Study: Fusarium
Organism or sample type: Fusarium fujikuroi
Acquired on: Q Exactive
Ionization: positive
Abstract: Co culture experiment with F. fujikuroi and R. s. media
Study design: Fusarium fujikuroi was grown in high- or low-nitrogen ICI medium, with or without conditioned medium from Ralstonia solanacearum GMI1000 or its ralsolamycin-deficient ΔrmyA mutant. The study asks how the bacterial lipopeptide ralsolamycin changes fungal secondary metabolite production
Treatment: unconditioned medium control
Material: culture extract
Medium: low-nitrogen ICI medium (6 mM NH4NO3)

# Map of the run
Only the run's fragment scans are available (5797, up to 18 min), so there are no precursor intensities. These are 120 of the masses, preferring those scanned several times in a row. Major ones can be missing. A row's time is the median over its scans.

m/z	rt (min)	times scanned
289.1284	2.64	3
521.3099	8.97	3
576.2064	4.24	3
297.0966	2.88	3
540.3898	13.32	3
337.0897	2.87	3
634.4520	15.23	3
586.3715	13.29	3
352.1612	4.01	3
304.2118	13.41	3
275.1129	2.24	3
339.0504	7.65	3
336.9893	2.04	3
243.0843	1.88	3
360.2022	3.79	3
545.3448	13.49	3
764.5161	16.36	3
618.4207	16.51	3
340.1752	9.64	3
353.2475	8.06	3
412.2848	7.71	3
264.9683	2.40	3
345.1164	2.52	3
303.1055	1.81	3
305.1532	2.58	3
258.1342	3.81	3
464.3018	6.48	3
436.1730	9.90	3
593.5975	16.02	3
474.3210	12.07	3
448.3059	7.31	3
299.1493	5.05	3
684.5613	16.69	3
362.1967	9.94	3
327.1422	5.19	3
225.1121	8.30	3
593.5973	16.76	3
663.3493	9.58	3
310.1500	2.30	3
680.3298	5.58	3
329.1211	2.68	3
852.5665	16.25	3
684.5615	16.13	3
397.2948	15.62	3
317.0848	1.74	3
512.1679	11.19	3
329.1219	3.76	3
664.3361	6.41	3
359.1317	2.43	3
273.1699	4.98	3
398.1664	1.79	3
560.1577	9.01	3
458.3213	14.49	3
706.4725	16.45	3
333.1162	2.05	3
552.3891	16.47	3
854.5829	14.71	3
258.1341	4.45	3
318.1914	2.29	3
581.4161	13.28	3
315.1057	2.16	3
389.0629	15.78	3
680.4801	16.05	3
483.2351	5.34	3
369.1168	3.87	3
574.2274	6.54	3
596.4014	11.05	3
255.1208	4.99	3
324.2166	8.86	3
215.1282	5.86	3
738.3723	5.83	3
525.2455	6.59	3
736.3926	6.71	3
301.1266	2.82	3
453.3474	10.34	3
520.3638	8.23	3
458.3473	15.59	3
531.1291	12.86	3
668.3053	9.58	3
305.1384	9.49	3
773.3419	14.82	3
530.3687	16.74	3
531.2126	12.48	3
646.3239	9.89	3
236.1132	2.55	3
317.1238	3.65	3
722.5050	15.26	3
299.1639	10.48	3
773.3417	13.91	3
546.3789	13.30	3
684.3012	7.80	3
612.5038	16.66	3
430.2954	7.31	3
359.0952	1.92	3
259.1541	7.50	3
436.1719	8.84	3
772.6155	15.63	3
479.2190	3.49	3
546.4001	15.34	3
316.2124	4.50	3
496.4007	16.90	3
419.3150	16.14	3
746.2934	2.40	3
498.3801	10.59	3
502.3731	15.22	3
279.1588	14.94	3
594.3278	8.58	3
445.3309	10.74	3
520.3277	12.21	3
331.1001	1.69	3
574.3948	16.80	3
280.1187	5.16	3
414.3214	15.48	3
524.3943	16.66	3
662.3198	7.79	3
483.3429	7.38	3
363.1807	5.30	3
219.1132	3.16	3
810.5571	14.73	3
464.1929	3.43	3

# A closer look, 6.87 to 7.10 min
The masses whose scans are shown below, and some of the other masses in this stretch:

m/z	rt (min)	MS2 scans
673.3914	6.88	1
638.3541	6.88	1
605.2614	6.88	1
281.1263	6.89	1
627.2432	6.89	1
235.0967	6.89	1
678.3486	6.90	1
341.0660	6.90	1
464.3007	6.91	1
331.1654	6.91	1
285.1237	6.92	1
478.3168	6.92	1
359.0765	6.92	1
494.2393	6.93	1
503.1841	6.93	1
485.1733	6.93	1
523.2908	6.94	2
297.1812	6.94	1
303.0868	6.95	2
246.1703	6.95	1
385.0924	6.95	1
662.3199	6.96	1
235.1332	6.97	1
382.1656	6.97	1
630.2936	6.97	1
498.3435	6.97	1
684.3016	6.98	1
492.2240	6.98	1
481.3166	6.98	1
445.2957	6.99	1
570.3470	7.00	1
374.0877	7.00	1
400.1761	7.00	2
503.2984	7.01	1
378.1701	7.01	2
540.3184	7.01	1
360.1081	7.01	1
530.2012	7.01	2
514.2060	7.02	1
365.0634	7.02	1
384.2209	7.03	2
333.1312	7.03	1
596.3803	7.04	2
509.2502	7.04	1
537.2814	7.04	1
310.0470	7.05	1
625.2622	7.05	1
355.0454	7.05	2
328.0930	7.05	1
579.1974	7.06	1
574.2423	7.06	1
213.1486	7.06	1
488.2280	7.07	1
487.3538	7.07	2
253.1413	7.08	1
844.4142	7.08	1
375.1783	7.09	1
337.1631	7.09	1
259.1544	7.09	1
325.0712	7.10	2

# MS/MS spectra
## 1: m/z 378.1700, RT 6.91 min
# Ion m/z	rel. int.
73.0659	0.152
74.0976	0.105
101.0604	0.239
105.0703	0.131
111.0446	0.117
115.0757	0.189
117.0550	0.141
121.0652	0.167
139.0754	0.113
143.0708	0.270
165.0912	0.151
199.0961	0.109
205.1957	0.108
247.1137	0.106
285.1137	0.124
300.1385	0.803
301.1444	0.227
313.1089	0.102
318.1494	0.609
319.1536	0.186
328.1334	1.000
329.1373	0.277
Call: Best ion formula, uncertain: C23H24NO4+. Estimated probability 0.82.
Assigned peaks: 73.0659: C4H9O+; 74.0976: C4H12N+; 101.0604: C5H9O2+; 105.0703: C8H9+; 111.0446: C6H7O2+; 115.0757: C6H11O2+; 117.0550: C5H9O3+; 121.0652: C8H9O+; 139.0754: C8H11O2+; 143.0708: C7H11O3+; 165.0912: C10H13O2+; 199.0961: C10H15O4+; 247.1137: C18H15O+; 285.1137: C17H17O4+ loss of C6H7N; 300.1385: C21H18NO+ loss of C2H6O3; 313.1089: C21H15NO2+•; 318.1494: C21H20NO2+ loss of C2H4O2; 328.1334: C22H18NO2+

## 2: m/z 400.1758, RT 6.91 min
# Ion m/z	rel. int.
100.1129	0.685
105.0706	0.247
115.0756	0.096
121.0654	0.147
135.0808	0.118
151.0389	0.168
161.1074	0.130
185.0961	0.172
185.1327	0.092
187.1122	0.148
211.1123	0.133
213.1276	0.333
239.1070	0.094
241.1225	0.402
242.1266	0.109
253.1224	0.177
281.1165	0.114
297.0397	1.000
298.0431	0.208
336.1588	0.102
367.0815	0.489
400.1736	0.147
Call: C22H26NO6+; most likely C22H25NO6 as [M+H]+. No structure assigned. Estimated probability 0.73.
Assigned peaks: 100.1129: C6H14N+; 105.0706: C8H9+; 115.0756: C6H11O2+; 121.0654: C8H9O+; 135.0808: C9H11O+; 151.0389: C8H7O3+; 185.0961: C13H13O+; 185.1327: C14H17+; 187.1122: C13H15O+; 211.1123: C15H15O+; 213.1276: C15H17O+; 239.1070: C16H15O2+; 241.1225: C16H17O2+; 253.1224: C17H17O2+; 281.1165: C18H17O3+; 336.1588: C21H22NO3+ loss of CH2O2 + H2O; 400.1736: C22H26NO6+ precursor

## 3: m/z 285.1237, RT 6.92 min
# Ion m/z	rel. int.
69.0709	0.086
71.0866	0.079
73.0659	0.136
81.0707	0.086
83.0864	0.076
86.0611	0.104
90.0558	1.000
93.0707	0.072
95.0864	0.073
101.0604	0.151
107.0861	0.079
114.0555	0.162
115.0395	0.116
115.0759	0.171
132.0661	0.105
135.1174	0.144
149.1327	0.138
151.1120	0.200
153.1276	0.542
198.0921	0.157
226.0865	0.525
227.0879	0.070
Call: Best ion formula, uncertain: C16H17N2O3+. Another ion of the same compound would help confirm this. Estimated probability 0.64.
Assigned peaks: 69.0709: C5H9+; 71.0866: C5H11+; 73.0659: C4H9O+; 81.0707: C6H9+; 83.0864: C6H11+; 86.0611: C4H8NO+; 90.0558: C3H8NO2+; 93.0707: C7H9+; 95.0864: C7H11+; 101.0604: C5H9O2+; 107.0861: C8H11+; 114.0555: C5H8NO2+; 115.0395: C5H7O3+; 115.0759: C6H11O2+; 132.0661: C5H10NO3+; 198.0921: C13H12NO+ loss of C3H5NO2; 226.0865: C14H12NO2+ loss of C2H5NO

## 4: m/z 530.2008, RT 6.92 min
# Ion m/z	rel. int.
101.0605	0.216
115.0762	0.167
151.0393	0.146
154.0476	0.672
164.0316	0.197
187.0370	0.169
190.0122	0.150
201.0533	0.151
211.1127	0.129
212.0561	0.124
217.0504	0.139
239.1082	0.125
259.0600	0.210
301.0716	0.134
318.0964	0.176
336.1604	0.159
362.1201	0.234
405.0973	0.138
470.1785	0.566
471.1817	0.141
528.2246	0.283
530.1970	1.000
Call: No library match. Formula: undetermined. Small ions: 115.0762 C6H11O2+, 101.0605 C5H9O2+.

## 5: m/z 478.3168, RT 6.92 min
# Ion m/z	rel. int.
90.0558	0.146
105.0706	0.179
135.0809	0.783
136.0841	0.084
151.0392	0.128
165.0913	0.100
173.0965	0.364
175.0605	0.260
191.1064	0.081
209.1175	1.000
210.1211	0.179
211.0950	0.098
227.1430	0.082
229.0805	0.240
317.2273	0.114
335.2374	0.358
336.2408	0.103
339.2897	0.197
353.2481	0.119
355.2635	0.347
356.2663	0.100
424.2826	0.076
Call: Best ion formula, uncertain: C27H44NO6+. Another ion of the same compound would help confirm this. Estimated probability 0.50.
Assigned peaks: 90.0558: C3H8NO2+; 105.0706: C8H9+; 135.0809: C9H11O+; 151.0392: C8H7O3+; 165.0913: C10H13O2+; 173.0965: C12H13O+; 175.0605: C7H11O5+; 191.1064: C12H15O2+; 209.1175: C12H17O3+; 227.1430: C16H19O+; 317.2273: C24H29+; 335.2374: C24H31O+; 339.2897: C21H39O3+; 353.2481: C24H33O2+; 355.2635: C24H35O2+

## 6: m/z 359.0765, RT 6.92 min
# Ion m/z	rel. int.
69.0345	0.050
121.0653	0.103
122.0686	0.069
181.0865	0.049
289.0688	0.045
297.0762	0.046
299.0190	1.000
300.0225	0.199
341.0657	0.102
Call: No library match. Formula: undetermined.

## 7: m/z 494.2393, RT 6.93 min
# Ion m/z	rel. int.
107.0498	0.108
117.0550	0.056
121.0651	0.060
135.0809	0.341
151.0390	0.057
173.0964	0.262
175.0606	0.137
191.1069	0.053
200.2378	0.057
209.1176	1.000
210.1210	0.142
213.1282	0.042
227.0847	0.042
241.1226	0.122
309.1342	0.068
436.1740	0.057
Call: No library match. Formula candidates: C25H36NO9+ 0.60. If right, neutral C25H32O9, [M+NH4]+. If C25H36NO9+: assigned product ions: 309.1342 C16H21O6+, 241.1226 C16H17O2+, 213.1282 C15H17O+, 209.1176 C12H17O3+, 200.2378 C13H30N+, 191.1069 C12H15O2+, 175.0606 C7H11O5+, 173.0964 C12H13O+, 151.0390 C8H7O3+, 135.0809 C9H11O+, 121.0651 C8H9O+, 117.0550 C5H9O3+, 107.0498 C7H7O+.

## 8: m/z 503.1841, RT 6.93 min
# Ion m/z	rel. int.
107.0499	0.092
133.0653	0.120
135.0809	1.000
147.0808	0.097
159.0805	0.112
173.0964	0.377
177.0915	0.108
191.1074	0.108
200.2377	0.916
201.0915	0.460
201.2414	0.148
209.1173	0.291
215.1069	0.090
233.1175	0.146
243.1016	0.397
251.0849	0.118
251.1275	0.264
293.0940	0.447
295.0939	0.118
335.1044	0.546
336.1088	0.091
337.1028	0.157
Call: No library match. Formula candidates: C25H31N2O7S+ 0.09. Small ions: 107.0499 C7H7O+.

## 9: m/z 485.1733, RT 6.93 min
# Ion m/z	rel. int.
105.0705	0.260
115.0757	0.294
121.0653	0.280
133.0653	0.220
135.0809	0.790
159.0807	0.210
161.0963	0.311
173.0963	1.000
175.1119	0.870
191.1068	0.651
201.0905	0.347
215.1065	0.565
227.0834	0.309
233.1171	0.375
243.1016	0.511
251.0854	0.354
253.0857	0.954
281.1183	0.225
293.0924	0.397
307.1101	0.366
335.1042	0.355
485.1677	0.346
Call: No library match. Formula candidates: C25H29N2O6S+ 0.08. Small ions: 105.0705 C8H9+.

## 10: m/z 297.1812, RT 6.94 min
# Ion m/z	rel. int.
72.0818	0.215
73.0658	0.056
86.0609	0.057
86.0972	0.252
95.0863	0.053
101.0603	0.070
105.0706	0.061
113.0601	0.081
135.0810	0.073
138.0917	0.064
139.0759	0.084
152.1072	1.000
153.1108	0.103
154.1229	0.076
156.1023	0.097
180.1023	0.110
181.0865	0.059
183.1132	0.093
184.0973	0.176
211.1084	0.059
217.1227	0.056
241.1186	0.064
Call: Best ion formula, uncertain: C15H25N2O4+. The call may need more than this one scan. Estimated probability 0.67.
Assigned peaks: 72.0818: C4H10N+; 73.0658: C4H9O+; 86.0609: C4H8NO+; 86.0972: C5H12N+; 95.0863: C7H11+; 101.0603: C5H9O2+; 105.0706: C8H9+; 113.0601: C6H9O2+; 135.0810: C9H11O+; 138.0917: C8H12NO+; 139.0759: C8H11O2+; 152.1072: C9H14NO+; 154.1229: C9H16NO+; 156.1023: C8H14NO2+; 180.1023: C10H14NO2+; 181.0865: C10H13O3+; 183.1132: C9H15N2O2+; 184.0973: C9H14NO3+; 211.1084: C10H15N2O3+ loss of C5H10O; 217.1227: C14H17O2+; 241.1186: C11H17N2O4+ loss of C4H8

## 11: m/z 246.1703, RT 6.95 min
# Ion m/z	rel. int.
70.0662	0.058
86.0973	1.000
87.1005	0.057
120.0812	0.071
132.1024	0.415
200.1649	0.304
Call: Composition C12H24NO4+; not identified further. Estimated probability 1.00. Class: Carboxylic acids and derivatives.
Assigned peaks: 70.0662: C4H8N+; 86.0973: C5H12N+; 120.0812: C8H10N+; 132.1024: C6H14NO2+; 200.1649: C11H22NO2+ loss of CH2O2

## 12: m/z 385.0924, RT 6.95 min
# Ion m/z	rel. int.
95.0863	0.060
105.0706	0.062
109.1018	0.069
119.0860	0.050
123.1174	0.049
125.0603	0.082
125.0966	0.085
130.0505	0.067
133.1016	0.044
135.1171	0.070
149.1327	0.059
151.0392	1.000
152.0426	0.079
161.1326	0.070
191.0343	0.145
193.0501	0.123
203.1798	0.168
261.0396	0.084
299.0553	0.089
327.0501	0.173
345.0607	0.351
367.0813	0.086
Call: C20H17O8+; most likely C20H16O8 as [M+H]+. No structure assigned. Estimated probability 0.95. Class: Benzene and substituted derivatives.
Chance of each structure for C20H16O8 [M+H]+: 0.18 SEK 15, Cc1cc(O)cc(O)c1C(=O)c1c(O)cc(O)cc1Cc1cc(O)cc(=O)o1; 0.82 other
Assigned peaks: 105.0706: C8H9+; 119.0860: C9H11+; 125.0603: C7H9O2+; 151.0392: C8H7O3+; 191.0343: C10H7O4+; 193.0501: C10H9O4+; 261.0396: C13H9O6+; 299.0553: C16H11O6+ loss of C4H6O2; 327.0501: C17H11O7+ loss of C3H6O; 345.0607: C17H13O8+ loss of C3H4; 367.0813: C20H15O7+ loss of H2O

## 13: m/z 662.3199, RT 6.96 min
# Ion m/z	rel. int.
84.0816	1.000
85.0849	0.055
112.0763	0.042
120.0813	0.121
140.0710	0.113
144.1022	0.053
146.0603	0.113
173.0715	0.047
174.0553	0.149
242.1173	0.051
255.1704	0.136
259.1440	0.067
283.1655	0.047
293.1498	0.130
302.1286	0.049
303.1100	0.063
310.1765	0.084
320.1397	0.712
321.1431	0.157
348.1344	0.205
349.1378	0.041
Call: Best ion formula, uncertain: C35H44N5O8+. Estimated probability 0.79.
Assigned peaks: 84.0816: C5H10N+; 112.0763: C6H10NO+; 120.0813: C8H10N+; 140.0710: C7H10NO2+; 144.1022: C7H14NO2+; 146.0603: C9H8NO+; 173.0715: C10H9N2O+; 174.0553: C10H8NO2+; 255.1704: C13H23N2O3+; 259.1440: C15H19N2O2+; 283.1655: C14H23N2O4+; 293.1498: C15H21N2O4+; 302.1286: C19H16N3O+; 310.1765: C15H24N3O4+; 320.1397: C19H18N3O2+; 348.1344: C20H18N3O3+

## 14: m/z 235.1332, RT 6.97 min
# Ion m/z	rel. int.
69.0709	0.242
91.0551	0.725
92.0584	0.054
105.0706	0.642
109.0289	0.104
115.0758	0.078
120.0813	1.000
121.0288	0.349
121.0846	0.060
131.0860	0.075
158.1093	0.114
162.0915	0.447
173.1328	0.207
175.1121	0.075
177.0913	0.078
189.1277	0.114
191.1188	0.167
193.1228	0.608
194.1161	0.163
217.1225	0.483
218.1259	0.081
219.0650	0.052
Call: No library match. Formula: undetermined. Losses from the precursor: H2O to 217.1225, C2H2O to 193.1228, CH2O2 to 189.1277. Small ions: 173.1328 C13H17+, 131.0860 C10H11+, 109.0289 C6H5O2+, 105.0706 C8H9+, 91.0551 C7H7+, 69.0709 C5H9+. Commonly read as 91.0551 (benzyl or tropylium), though other structures fit.

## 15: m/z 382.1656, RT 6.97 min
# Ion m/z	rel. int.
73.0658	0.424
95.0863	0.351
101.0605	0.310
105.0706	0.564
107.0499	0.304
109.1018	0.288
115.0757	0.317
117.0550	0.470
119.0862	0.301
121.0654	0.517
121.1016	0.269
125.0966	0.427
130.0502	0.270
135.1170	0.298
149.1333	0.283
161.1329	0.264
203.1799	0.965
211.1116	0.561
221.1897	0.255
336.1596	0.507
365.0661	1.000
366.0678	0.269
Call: Best ion formula, uncertain: C22H24NO5+. A better scan would help confirm this. Estimated probability 0.80.
Assigned peaks: 73.0658: C4H9O+; 95.0863: C7H11+; 101.0605: C5H9O2+; 105.0706: C8H9+; 107.0499: C7H7O+; 109.1018: C8H13+; 115.0757: C6H11O2+; 117.0550: C5H9O3+; 119.0862: C9H11+; 121.0654: C8H9O+; 121.1016: C9H13+; 125.0966: C8H13O+; 130.0502: C5H8NO3+; 135.1170: C10H15+; 149.1333: C11H17+; 161.1329: C12H17+; 211.1116: C15H15O+; 336.1596: C21H22NO3+ loss of CH2O2

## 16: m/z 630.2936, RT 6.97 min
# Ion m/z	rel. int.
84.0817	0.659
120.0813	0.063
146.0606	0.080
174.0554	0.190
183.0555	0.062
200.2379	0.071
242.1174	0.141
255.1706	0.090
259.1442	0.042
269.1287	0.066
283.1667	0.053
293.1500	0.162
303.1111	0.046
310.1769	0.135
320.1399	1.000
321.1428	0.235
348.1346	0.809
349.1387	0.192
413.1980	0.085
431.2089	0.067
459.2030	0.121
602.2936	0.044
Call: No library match. Formula: undetermined. Small ions: 120.0813 C8H10N+, 84.0817 C5H10N+. Commonly read as 84.0817 (lysine or pipecolate immonium), though other structures fit.

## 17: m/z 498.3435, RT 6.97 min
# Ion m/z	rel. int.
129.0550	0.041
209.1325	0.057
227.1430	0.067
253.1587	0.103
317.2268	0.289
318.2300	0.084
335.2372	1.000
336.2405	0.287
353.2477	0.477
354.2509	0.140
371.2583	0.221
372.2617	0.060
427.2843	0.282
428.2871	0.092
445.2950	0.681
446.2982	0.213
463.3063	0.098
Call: C27H48NO7+; most likely C27H44O7 as [M+NH4]+. No structure assigned. Estimated probability 0.94. Class: Steroids and steroid derivatives.
Chance of each structure for C27H44O7 [M+NH4]+: 0.20 CC(CCC(=O)OCC(O)CO)C1CCC2C3C(=O)CC4CC(O)CCC4(C)C3CC(O)C12C (in silico); 0.80 other
Assigned peaks: 129.0550: C6H9O3+; 209.1325: C16H17+; 227.1430: C16H19O+; 253.1587: C18H21O+; 335.2372: C24H31O+; 353.2477: C24H33O2+; 371.2583: C24H35O3+; 427.2843: C27H39O4+; 445.2950: C27H41O5+ loss of 2 H2O + NH3; 463.3063: C27H43O6+ loss of H2O + NH3

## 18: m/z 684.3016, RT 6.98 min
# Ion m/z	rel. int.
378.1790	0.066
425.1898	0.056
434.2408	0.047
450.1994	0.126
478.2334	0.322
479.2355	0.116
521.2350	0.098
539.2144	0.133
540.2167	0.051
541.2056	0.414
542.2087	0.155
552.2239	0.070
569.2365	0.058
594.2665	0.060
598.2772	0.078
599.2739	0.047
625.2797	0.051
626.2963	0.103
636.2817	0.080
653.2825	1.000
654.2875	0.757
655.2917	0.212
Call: Best ion formula, uncertain: C35H43N5NaO8+. Another ion of the same compound would help confirm this. Estimated probability 0.77.
Assigned peaks: 541.2056: C28H30N4NaO6+; 552.2239: C29H31N5NaO5+; 569.2365: C30H34N4NaO6+; 636.2817: C34H39N5NaO6+ loss of CH4O2; 653.2825: C34H40N5NaO7+•

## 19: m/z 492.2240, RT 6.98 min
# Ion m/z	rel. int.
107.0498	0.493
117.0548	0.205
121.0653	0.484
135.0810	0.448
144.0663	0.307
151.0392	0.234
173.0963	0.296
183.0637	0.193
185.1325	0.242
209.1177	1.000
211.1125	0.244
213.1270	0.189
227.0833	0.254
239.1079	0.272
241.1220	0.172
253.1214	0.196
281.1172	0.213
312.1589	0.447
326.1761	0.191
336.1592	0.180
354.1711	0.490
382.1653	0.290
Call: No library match. Formula candidates: C26H35KN3O4+ 0.56. If right, neutral C26H35N3O4, [M+K]+. If C26H35KN3O4+: fragment formulas: 354.1711 C21H24NO4+, 326.1761 C20H24NO3+, 253.1214 C12H22KO3+, 239.1079 C16H15O2+, 211.1125 C15H15O+, 209.1177 C12H17O3+, 185.1325 C14H17+, 173.0963 C12H13O+, 151.0392 C8H7O3+, 144.0663 C6H10NO3+, 135.0810 C9H11O+, 121.0653 C8H9O+, 117.0548 C5H9O3+, 107.0498 C7H7O+.

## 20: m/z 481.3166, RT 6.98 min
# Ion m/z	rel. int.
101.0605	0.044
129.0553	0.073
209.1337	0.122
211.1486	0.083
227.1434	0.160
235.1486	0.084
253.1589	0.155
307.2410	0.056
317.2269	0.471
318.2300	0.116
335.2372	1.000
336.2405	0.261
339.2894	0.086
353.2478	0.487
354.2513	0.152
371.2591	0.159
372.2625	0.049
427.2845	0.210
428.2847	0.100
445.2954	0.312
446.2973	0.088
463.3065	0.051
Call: Elutes with scan 17, and together they fit one molecule, C27H44O7, as [M+NH4]+ there and [M+H]+ here. That would make the ion C27H45O7+.
Assigned peaks: 209.1337: C16H17+; 211.1486: C16H19+; 227.1434: C16H19O+; 235.1486: C18H19+; 253.1589: C18H21O+; 317.2269: C24H29+; 335.2372: C24H31O+; 353.2478: C24H33O2+; 371.2591: C24H35O3+; 427.2845: C27H39O4+ loss of 3 H2O; 445.2954: C27H41O5+ loss of 2 H2O; 463.3065: C27H43O6+ loss of H2O

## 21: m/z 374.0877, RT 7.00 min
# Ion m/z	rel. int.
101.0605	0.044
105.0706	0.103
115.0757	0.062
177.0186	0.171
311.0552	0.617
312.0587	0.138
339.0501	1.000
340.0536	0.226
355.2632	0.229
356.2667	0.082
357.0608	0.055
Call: C18H16NO8+; most likely C18H12O8 as [M+NH4]+. No structure assigned. Estimated probability 0.98.
Assigned peaks: 101.0605: C5H9O2+; 105.0706: C8H9+; 177.0186: C9H5O4+; 311.0552: C17H11O6+ loss of CH5NO2; 339.0501: C18H11O7+ loss of H2O + NH3; 357.0608: C18H13O8+ loss of NH3

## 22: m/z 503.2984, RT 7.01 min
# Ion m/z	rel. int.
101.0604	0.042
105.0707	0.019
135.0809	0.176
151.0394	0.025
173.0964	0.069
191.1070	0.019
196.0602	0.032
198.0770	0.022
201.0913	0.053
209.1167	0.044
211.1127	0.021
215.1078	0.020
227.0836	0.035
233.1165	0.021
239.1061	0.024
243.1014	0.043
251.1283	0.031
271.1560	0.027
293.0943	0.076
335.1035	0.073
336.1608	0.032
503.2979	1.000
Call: Comes out with scan 17, and the two masses fit one molecule, C27H44O7, as [M+NH4]+ there and [M+Na]+ here. So this ion is probably C27H44NaO7+.
Assigned peaks: 101.0604: C5H9O2+; 105.0707: C8H9+; 135.0809: C9H11O+; 151.0394: C8H7O3+; 173.0964: C12H13O+; 191.1070: C12H15O2+; 201.0913: C13H13O2+; 211.1127: C15H15O+; 215.1078: C14H15O2+; 233.1165: C12H18NaO3+; 251.1283: C14H19O4+; 271.1560: C14H23O5+; 503.2979: C27H44NaO7+ precursor

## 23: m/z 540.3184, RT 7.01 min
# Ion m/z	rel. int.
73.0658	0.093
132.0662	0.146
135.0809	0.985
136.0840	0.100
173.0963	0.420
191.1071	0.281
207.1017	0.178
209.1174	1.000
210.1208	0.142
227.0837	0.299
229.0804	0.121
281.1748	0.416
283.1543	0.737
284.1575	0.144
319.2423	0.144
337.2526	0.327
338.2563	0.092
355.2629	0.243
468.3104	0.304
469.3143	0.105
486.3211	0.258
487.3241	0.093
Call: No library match. Formula: undetermined. Small ions: 132.0662 C5H10NO3+, 73.0658 C4H9O+.

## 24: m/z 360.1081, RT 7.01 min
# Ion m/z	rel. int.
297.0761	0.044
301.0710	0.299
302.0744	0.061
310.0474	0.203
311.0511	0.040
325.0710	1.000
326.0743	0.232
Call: Best ion formula, uncertain: C18H18NO7+. Estimated probability 0.64.
Assigned peaks: 297.0761: C17H13O5+ loss of CH5NO2; 301.0710: C16H13O6+ loss of C2H5NO; 310.0474: C17H10O6+•; 325.0710: C18H13O6+ loss of H2O + NH3

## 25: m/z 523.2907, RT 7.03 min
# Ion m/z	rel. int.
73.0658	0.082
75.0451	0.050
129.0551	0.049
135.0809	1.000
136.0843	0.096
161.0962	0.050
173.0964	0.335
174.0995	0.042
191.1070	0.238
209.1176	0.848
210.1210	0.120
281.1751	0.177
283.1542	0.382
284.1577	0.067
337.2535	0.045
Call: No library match. Formula: undetermined. Small ions: 75.0451 C3H7O2+, 73.0658 C4H9O+.

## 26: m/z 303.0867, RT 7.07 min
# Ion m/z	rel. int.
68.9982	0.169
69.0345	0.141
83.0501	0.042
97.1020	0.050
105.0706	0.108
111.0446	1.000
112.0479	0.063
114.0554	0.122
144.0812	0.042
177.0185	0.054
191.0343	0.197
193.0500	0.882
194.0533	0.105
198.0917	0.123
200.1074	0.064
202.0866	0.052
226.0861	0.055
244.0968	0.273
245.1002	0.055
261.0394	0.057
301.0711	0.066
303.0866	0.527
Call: C16H15O6+; most likely C16H14O6 as [M+H]+. No structure assigned. Estimated probability 0.88.
Assigned peaks: 68.9982: C3HO2+; 69.0345: C4H5O+; 83.0501: C5H7O+; 105.0706: C8H9+; 111.0446: C6H7O2+; 177.0185: C9H5O4+; 191.0343: C10H7O4+; 193.0500: C10H9O4+; 261.0394: C13H9O6+ loss of C3H6; 303.0866: C16H15O6+ precursor

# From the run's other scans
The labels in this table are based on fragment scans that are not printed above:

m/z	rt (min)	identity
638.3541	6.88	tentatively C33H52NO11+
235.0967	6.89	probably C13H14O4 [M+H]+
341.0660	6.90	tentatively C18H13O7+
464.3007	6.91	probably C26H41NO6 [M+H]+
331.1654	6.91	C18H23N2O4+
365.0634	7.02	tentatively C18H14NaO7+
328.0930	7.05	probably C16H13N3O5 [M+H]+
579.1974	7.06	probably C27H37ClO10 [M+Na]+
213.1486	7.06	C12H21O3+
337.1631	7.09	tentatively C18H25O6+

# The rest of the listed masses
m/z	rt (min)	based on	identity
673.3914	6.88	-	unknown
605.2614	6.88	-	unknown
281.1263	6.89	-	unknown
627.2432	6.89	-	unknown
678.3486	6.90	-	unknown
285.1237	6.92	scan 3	tentatively C16H17N2O3+
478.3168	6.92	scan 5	tentatively C27H44NO6+
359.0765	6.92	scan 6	unknown
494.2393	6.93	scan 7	unknown
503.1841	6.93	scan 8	unknown
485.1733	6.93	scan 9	unknown
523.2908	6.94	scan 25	unknown
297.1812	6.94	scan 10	tentatively C15H25N2O4+
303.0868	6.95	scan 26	probably C16H14O6 [M+H]+
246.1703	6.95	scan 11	C12H24NO4+
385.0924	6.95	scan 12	probably C20H16O8 [M+H]+
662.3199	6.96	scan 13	tentatively C35H44N5O8+
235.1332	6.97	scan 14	unknown
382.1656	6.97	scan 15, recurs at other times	tentatively C22H24NO5+ (perhaps background, or a peak's tail)
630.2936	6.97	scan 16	unknown
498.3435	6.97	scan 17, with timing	probably [M+NH4]+ of the molecule that gives 481.3166 (C27H44O7)
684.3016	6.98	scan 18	tentatively C35H43N5NaO8+
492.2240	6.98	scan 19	unknown
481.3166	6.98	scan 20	probably C27H44O7 [M+H]+
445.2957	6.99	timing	probably [M+H-2H2O]+ of the molecule that gives 481.3166 (C27H44O7)
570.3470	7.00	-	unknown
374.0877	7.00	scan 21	probably C18H12O8 [M+NH4]+
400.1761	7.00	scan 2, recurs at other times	probably C22H25NO6 [M+H]+ (perhaps background, or a peak's tail)
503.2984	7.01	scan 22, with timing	probably [M+Na]+ of the molecule that gives 481.3166 (C27H44O7)
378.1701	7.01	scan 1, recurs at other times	tentatively C23H24NO4+ (perhaps background, or a peak's tail)
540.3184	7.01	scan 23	unknown
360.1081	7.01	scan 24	tentatively C18H18NO7+
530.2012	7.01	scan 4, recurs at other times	unknown (perhaps background, or a peak's tail)
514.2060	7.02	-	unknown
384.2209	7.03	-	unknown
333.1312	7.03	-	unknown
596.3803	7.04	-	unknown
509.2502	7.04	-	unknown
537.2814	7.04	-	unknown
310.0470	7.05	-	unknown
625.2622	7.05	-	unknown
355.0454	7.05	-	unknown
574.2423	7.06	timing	probably [M+NH4]+ of the molecule that gives 579.1974 (C27H37ClO10)
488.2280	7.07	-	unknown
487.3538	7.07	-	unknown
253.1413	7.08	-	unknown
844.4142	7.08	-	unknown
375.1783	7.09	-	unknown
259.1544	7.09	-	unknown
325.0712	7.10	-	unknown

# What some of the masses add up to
- At 6.98 min, 4 masses probably come from one molecule, C27H44O7: 481.3166 [M+H]+, 503.2984 [M+Na]+, 498.3435 [M+NH4]+ and 445.2957 [M+H-2H2O]+.
- At 7.06 min, 2 masses probably come from one molecule, C27H37ClO10: 579.1974 [M+Na]+ and 574.2423 [M+NH4]+.